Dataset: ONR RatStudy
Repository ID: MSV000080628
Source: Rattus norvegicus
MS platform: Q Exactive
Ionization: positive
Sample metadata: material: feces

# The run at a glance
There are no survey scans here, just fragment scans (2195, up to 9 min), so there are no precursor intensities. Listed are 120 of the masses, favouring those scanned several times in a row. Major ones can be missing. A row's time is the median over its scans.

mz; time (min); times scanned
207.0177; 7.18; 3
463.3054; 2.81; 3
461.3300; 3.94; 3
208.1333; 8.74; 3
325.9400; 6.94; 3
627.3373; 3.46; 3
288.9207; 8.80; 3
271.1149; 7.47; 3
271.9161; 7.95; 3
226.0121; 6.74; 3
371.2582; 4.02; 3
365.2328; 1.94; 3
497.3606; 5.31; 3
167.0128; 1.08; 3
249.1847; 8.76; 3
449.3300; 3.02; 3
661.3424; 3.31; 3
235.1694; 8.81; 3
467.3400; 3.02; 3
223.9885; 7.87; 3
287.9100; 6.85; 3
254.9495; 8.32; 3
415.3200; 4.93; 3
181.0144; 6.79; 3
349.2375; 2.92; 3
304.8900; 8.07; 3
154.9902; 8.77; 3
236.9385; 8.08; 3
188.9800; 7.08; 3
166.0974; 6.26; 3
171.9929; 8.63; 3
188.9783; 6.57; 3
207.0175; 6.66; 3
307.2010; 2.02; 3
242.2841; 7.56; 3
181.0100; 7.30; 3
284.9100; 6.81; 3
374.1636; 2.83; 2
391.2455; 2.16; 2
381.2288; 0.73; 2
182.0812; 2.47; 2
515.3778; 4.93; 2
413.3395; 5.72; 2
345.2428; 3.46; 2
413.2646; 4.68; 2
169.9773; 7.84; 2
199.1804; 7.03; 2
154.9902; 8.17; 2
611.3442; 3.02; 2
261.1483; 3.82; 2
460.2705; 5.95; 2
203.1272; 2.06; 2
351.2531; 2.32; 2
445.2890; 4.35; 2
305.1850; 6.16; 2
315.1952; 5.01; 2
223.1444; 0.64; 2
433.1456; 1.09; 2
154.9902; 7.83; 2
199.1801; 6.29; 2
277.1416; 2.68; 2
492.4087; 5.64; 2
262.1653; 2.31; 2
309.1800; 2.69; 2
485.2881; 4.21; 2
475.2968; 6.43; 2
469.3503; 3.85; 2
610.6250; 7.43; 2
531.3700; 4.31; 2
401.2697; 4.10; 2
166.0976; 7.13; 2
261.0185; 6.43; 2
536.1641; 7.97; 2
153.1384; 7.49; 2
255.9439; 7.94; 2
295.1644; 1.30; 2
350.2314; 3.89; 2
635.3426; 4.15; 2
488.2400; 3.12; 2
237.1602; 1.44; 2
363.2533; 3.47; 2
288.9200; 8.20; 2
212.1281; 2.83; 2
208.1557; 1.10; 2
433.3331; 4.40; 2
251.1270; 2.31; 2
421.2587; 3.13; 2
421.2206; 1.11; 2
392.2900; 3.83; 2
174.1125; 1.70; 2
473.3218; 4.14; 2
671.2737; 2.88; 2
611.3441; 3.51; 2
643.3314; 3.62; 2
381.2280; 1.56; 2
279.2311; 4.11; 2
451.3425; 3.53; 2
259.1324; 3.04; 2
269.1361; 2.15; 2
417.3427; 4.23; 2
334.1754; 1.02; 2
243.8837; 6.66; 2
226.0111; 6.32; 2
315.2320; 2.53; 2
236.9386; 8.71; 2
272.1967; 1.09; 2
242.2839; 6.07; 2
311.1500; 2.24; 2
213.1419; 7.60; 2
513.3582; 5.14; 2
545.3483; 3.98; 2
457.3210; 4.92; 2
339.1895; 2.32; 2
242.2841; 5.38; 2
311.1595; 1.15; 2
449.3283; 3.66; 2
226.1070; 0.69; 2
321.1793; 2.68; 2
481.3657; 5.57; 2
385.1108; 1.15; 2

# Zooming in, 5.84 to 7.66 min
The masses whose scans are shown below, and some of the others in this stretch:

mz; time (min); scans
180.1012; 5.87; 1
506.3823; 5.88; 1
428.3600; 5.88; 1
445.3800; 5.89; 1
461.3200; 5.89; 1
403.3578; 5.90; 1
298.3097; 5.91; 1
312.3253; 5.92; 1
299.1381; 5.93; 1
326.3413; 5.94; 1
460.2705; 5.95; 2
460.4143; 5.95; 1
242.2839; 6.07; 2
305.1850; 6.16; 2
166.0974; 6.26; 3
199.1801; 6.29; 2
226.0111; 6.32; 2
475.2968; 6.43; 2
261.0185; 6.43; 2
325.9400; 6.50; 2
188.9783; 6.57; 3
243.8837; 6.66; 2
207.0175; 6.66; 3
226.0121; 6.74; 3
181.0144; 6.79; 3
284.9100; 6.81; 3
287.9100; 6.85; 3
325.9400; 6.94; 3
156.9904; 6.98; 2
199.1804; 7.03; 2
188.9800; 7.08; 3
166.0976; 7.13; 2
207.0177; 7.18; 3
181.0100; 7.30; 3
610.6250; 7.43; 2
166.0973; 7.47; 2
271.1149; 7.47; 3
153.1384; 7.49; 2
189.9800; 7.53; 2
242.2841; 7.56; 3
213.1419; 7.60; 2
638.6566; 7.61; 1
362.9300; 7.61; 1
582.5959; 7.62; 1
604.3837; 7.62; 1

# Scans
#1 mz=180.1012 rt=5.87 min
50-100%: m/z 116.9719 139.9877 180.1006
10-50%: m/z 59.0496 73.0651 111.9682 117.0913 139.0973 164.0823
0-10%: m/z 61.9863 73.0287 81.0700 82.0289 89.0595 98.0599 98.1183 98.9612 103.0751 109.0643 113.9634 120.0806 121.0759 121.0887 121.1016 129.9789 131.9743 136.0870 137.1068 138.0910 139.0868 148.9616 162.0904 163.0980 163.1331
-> Tentative composition C10H14NO2+. The call may need more than this one scan.

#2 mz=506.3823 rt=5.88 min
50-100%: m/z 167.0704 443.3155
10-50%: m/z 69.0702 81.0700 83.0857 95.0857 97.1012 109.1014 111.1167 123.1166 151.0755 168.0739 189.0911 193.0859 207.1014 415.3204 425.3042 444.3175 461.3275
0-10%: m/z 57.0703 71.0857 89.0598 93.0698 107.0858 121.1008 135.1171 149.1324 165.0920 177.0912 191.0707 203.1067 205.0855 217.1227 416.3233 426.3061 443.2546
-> Tentative composition C30H52NO5+.
Peaks: m/z 461.3275 C28H45O5+ | m/z 443.3155 C28H43O4+ | m/z 425.3042 C28H41O3+ | m/z 415.3204 C27H43O3+ | m/z 217.1227 C14H17O2+ | m/z 207.1014 C12H15O3+ | m/z 205.0855 C12H13O3+ | m/z 203.1067 C13H15O2+ | m/z 193.0859 C11H13O3+ | m/z 191.0707 C11H11O3+ | m/z 189.0911 C12H13O2+ | m/z 167.0704 C9H11O3+ | m/z 165.0920 C10H13O2+ | m/z 151.0755 C9H11O2+ | m/z 135.1171 C10H15+ | m/z 123.1166 C9H15+ | m/z 111.1167 C8H15+ | m/z 109.1014 C8H13+ | m/z 107.0858 C8H11+ | m/z 97.1012 C7H13+ | m/z 95.0857 C7H11+ | m/z 93.0698 C7H9+ | m/z 83.0857 C6H11+ | m/z 81.0700 C6H9+ | m/z 71.0857 C5H11+ | m/z 69.0702 C5H9+ | m/z 57.0703 C4H9+

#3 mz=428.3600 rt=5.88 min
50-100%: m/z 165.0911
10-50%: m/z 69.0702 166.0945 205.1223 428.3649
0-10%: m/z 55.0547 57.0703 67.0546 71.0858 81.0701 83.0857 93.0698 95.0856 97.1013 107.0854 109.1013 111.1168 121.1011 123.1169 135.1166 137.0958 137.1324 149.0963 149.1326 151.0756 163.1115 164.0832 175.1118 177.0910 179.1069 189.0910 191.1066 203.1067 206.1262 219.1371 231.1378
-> Small ions: 97.1013 C7H13+, 95.0856 C7H11+, 83.0857 C6H11+, 81.0701 C6H9+, 69.0702 C5H9+.

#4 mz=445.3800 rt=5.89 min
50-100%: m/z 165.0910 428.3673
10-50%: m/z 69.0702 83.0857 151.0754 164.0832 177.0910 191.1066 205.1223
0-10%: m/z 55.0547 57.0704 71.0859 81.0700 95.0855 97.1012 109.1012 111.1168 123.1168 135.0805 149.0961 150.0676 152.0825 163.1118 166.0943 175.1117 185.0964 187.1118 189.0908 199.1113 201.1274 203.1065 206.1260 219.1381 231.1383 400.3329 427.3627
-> Small ions: 109.1012 C8H13+, 97.1012 C7H13+, 95.0855 C7H11+, 83.0857 C6H11+, 81.0700 C6H9+, 69.0702 C5H9+, 57.0704 C4H9+.

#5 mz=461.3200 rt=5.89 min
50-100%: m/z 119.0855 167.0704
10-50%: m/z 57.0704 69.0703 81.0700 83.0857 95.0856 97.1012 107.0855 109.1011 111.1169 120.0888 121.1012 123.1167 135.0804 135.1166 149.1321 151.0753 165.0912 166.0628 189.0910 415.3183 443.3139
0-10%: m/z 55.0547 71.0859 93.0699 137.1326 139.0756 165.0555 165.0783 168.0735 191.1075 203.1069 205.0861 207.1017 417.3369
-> Small ions: 149.1321 C11H17+, 137.1326 C10H17+, 135.1166 C10H15+, 123.1167 C9H15+, 119.0855 C9H11+, 111.1169 C8H15+, 109.1011 C8H13+, 107.0855 C8H11+, 97.1012 C7H13+, 95.0856 C7H11+, 93.0699 C7H9+, 83.0857 C6H11+, 81.0700 C6H9+, 71.0859 C5H11+, 69.0703 C5H9+, 57.0704 C4H9+, 55.0547 C4H7+. Formula candidates: C23H45N2O7+, score 0.27.

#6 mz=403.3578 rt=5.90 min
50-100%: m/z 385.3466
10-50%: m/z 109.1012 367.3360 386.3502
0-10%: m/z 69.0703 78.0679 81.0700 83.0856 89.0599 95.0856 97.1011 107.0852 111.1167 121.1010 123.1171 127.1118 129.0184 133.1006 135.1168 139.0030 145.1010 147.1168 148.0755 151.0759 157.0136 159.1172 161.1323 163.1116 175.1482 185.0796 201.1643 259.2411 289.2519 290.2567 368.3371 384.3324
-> Tentative composition C27H47O2+.
Chance of each structure for C27H46O2 [M+H]+: 27% 7alpha-Hydroxycholesterol, CC(C)CCCC(C)C1CCC2C3C(O)C=C4CC(O)CCC4(C)C3CCC12C | 13% CC(C)CCCC(C)C1CCC2(O)C3CC=C4CC(O)CCC4(C)C3CCC12C | 8% 5Alpha-Cholestan-3Beta-Ol-6-One, CC(C)CCCC(C)C1CCC2C3CC(=O)C4CC(O)CCC4(C)C3CCC12C | 5% CCCCCCCCC1CCC2C3CC(=O)C4CC(O)CCC4(C)C3CCC12C | 3% 5a-hydroxy-6-ketocholestane, CC(C)CCCC(C)C1CCC2C3CC(=O)C4(O)CCCCC4(C)C3CCC12C | 44% other
Peaks: m/z 385.3466 C27H45O+ | m/z 367.3360 C27H43+ | m/z 159.1172 C12H15+ | m/z 147.1168 C11H15+ | m/z 135.1168 C10H15+ | m/z 109.1012 C8H13+ | m/z 95.0856 C7H11+ | m/z 81.0700 C6H9+

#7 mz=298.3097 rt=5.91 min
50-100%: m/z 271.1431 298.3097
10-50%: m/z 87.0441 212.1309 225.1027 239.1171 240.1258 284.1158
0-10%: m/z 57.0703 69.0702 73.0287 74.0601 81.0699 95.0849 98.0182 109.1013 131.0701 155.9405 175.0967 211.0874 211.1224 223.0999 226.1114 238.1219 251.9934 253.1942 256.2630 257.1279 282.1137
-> Tentative composition C19H40NO+. This scan alone may not settle the call. Some main peaks are unassigned, so the spectrum may be mixed.

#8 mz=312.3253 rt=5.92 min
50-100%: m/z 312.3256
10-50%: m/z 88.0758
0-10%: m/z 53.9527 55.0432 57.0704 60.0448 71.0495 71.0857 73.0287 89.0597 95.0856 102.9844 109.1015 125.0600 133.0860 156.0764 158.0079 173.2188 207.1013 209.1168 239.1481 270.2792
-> Ion C20H42NO+, likely [M+H]+ of C20H41NO; structure open.
Chance of each structure for C20H41NO [M+H]+: 35% N-hexadecylbutanamide, CCCCCCCCCCCCCCCCNC(=O)CCC | 4% N-hexadecyl-2-methylpropanamide, CCCCCCCCCCCCCCCCNC(=O)C(C)C | 61% other
Peaks: m/z 312.3256 C20H42NO+ (precursor) | m/z 270.2792 C17H36NO+ | m/z 109.1015 C8H13+ | m/z 95.0856 C7H11+ | m/z 88.0758 C4H10NO+ | m/z 71.0857 C5H11+ | m/z 71.0495 C4H7O+ | m/z 60.0448 C2H6NO+ | m/z 57.0704 C4H9+

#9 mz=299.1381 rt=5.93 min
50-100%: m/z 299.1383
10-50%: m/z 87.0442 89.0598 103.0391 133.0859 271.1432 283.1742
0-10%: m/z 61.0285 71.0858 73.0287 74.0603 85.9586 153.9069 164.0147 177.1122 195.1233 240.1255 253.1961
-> Ion C17H19N2O3+, likely [M+H]+ of C17H18N2O3; structure open. This scan alone may not settle the call.
Peaks: m/z 299.1383 C17H19N2O3+ (precursor) | m/z 271.1432 C16H19N2O2+ | m/z 103.0391 C4H7O3+ | m/z 87.0442 C4H7O2+ | m/z 74.0603 C3H8NO+ | m/z 73.0287 C3H5O2+ | m/z 71.0858 C5H11+ | m/z 61.0285 C2H5O2+

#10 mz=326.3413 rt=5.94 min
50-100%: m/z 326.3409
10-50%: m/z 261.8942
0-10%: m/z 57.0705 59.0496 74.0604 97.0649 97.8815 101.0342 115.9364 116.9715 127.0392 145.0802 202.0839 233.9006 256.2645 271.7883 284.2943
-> Composition C21H44NO+; not identified further. This scan alone may not settle the call.

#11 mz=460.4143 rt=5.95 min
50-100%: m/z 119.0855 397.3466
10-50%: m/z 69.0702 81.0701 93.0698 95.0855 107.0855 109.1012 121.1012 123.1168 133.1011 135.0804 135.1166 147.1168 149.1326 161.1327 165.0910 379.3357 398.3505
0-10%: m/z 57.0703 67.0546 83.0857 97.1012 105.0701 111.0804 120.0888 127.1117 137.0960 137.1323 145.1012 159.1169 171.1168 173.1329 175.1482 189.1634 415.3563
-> Ion C30H54NO2+, likely [M+NH4]+ of C30H50O2; structure open.
Peaks: m/z 415.3563 C28H47O2+ | m/z 397.3466 C28H45O+ | m/z 379.3357 C28H43+ | m/z 189.1634 C14H21+ | m/z 175.1482 C13H19+ | m/z 173.1329 C13H17+ | m/z 171.1168 C13H15+ | m/z 165.0910 C10H13O2+ | m/z 161.1327 C12H17+ | m/z 159.1169 C12H15+ | m/z 149.1326 C11H17+ | m/z 147.1168 C11H15+ | m/z 145.1012 C11H13+ | m/z 137.1323 C10H17+ | m/z 137.0960 C9H13O+ | m/z 135.1166 C10H15+ | m/z 135.0804 C9H11O+ | m/z 133.1011 C10H13+ | m/z 127.1117 C8H15O+ | m/z 123.1168 C9H15+ | m/z 119.0855 C9H11+ | m/z 111.0804 C7H11O+ | m/z 109.1012 C8H13+ | m/z 107.0855 C8H11+ | m/z 105.0701 C8H9+ | m/z 97.1012 C7H13+ | m/z 95.0855 C7H11+ | m/z 93.0698 C7H9+ | m/z 83.0857 C6H11+ | m/z 81.0701 C6H9+ | m/z 69.0702 C5H9+ | m/z 67.0546 C5H7+ | m/z 57.0703 C4H9+

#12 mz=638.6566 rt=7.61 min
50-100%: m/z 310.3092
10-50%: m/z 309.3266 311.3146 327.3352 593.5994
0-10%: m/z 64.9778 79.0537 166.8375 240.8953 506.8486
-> Precursor loses C2H7N to 593.5994. Formula candidates: C40H84N3O2+, score 0.09.

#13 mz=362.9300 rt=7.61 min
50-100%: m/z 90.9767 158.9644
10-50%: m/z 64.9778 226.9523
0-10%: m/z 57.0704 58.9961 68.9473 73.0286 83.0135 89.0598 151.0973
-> Reads as salt cluster ion.

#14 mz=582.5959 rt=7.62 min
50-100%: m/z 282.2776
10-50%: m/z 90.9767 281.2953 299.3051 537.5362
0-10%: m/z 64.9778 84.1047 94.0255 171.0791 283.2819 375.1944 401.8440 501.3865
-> Tentatively N-[2-(hexadecanoylamino)ethyl]octadecanamide, CCCCCCCCCCCCCCCCCC(=O)NCCNC(=O)CCCCCCCCCCCCCCC or a related isomer (C36H72N2O2, [M+NH4]+).
Peaks: m/z 537.5362 C34H69N2O2+ | m/z 299.3051 C18H39N2O+ | m/z 282.2776 C18H36NO+ | m/z 281.2953 C18H37N2+

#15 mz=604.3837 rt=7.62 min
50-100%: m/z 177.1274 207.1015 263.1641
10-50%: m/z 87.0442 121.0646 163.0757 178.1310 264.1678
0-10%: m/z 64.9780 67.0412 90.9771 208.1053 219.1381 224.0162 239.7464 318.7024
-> Likely Cc1cc(CCC(=O)OCCOCCOCCOC(=O)CCc2cc(C)c(O)c(C(C)(C)C)c2)cc(C(C)(C)C)c1O (C34H50O8, [M+NH4]+). Class: Benzene and substituted derivatives.
Chance of each structure for C34H50O8 [M+NH4]+: 85% Cc1cc(CCC(=O)OCCOCCOCCOC(=O)CCc2cc(C)c(O)c(C(C)(C)C)c2)cc(C(C)(C)C)c1O | 15% other
Peaks: m/z 263.1641 C16H23O3+ | m/z 207.1015 C12H15O3+ | m/z 177.1274 C12H17O+ | m/z 163.0757 C10H11O2+ | m/z 121.0646 C8H9O+ | m/z 87.0442 C4H7O2+

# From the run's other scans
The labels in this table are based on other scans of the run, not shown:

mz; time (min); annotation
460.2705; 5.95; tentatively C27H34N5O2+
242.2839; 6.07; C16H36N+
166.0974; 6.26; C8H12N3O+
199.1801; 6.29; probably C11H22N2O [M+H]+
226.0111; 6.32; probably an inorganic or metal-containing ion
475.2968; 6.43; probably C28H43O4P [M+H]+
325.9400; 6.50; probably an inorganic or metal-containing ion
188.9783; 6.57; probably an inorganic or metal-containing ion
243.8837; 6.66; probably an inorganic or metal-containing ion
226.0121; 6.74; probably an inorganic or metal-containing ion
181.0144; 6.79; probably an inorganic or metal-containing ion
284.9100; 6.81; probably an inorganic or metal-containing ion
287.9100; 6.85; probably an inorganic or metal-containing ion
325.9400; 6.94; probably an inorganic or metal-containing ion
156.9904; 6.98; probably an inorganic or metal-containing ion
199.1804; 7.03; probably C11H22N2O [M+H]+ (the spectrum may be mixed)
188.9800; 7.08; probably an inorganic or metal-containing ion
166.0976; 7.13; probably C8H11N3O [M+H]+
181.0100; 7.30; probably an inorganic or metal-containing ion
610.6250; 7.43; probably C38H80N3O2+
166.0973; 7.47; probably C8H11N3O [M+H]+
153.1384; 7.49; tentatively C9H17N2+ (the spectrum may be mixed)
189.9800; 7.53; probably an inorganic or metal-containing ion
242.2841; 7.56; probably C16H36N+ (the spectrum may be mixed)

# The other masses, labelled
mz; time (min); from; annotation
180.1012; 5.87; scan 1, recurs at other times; tentatively C10H14NO2+ (perhaps background, or a peak's tail)
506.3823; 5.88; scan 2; tentatively C30H52NO5+
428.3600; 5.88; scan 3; not assigned
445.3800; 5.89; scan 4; not assigned
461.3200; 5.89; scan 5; not assigned
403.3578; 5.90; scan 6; tentatively C27H47O2+
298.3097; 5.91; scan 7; tentatively C19H40NO+ (the spectrum may be mixed)
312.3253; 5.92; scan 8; probably C20H41NO [M+H]+
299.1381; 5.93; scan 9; probably C17H18N2O3 [M+H]+
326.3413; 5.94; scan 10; probably C21H44NO+
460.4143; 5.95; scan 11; probably C30H50O2 [M+NH4]+
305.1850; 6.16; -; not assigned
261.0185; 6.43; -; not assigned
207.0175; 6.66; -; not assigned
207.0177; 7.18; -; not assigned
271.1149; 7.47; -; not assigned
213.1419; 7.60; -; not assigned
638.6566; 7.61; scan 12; not assigned
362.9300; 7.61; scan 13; probably a salt cluster ion
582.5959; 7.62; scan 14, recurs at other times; tentatively N-[2-(hexadecanoylamino)ethyl]octadecanamide or an isomer, C36H72N2O2 [M+NH4]+, usually a lab contaminant (perhaps background, or a peak's tail)
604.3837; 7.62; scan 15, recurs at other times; likely Cc1cc(CCC(=O)OCCOCCOCCOC(=O)CCc2cc(C)c(O)c(C(C)(C)C)c2)cc(C(C)(C)C)c1O, C34H50O8 [M+NH4]+, usually a lab contaminant (perhaps background, or a peak's tail)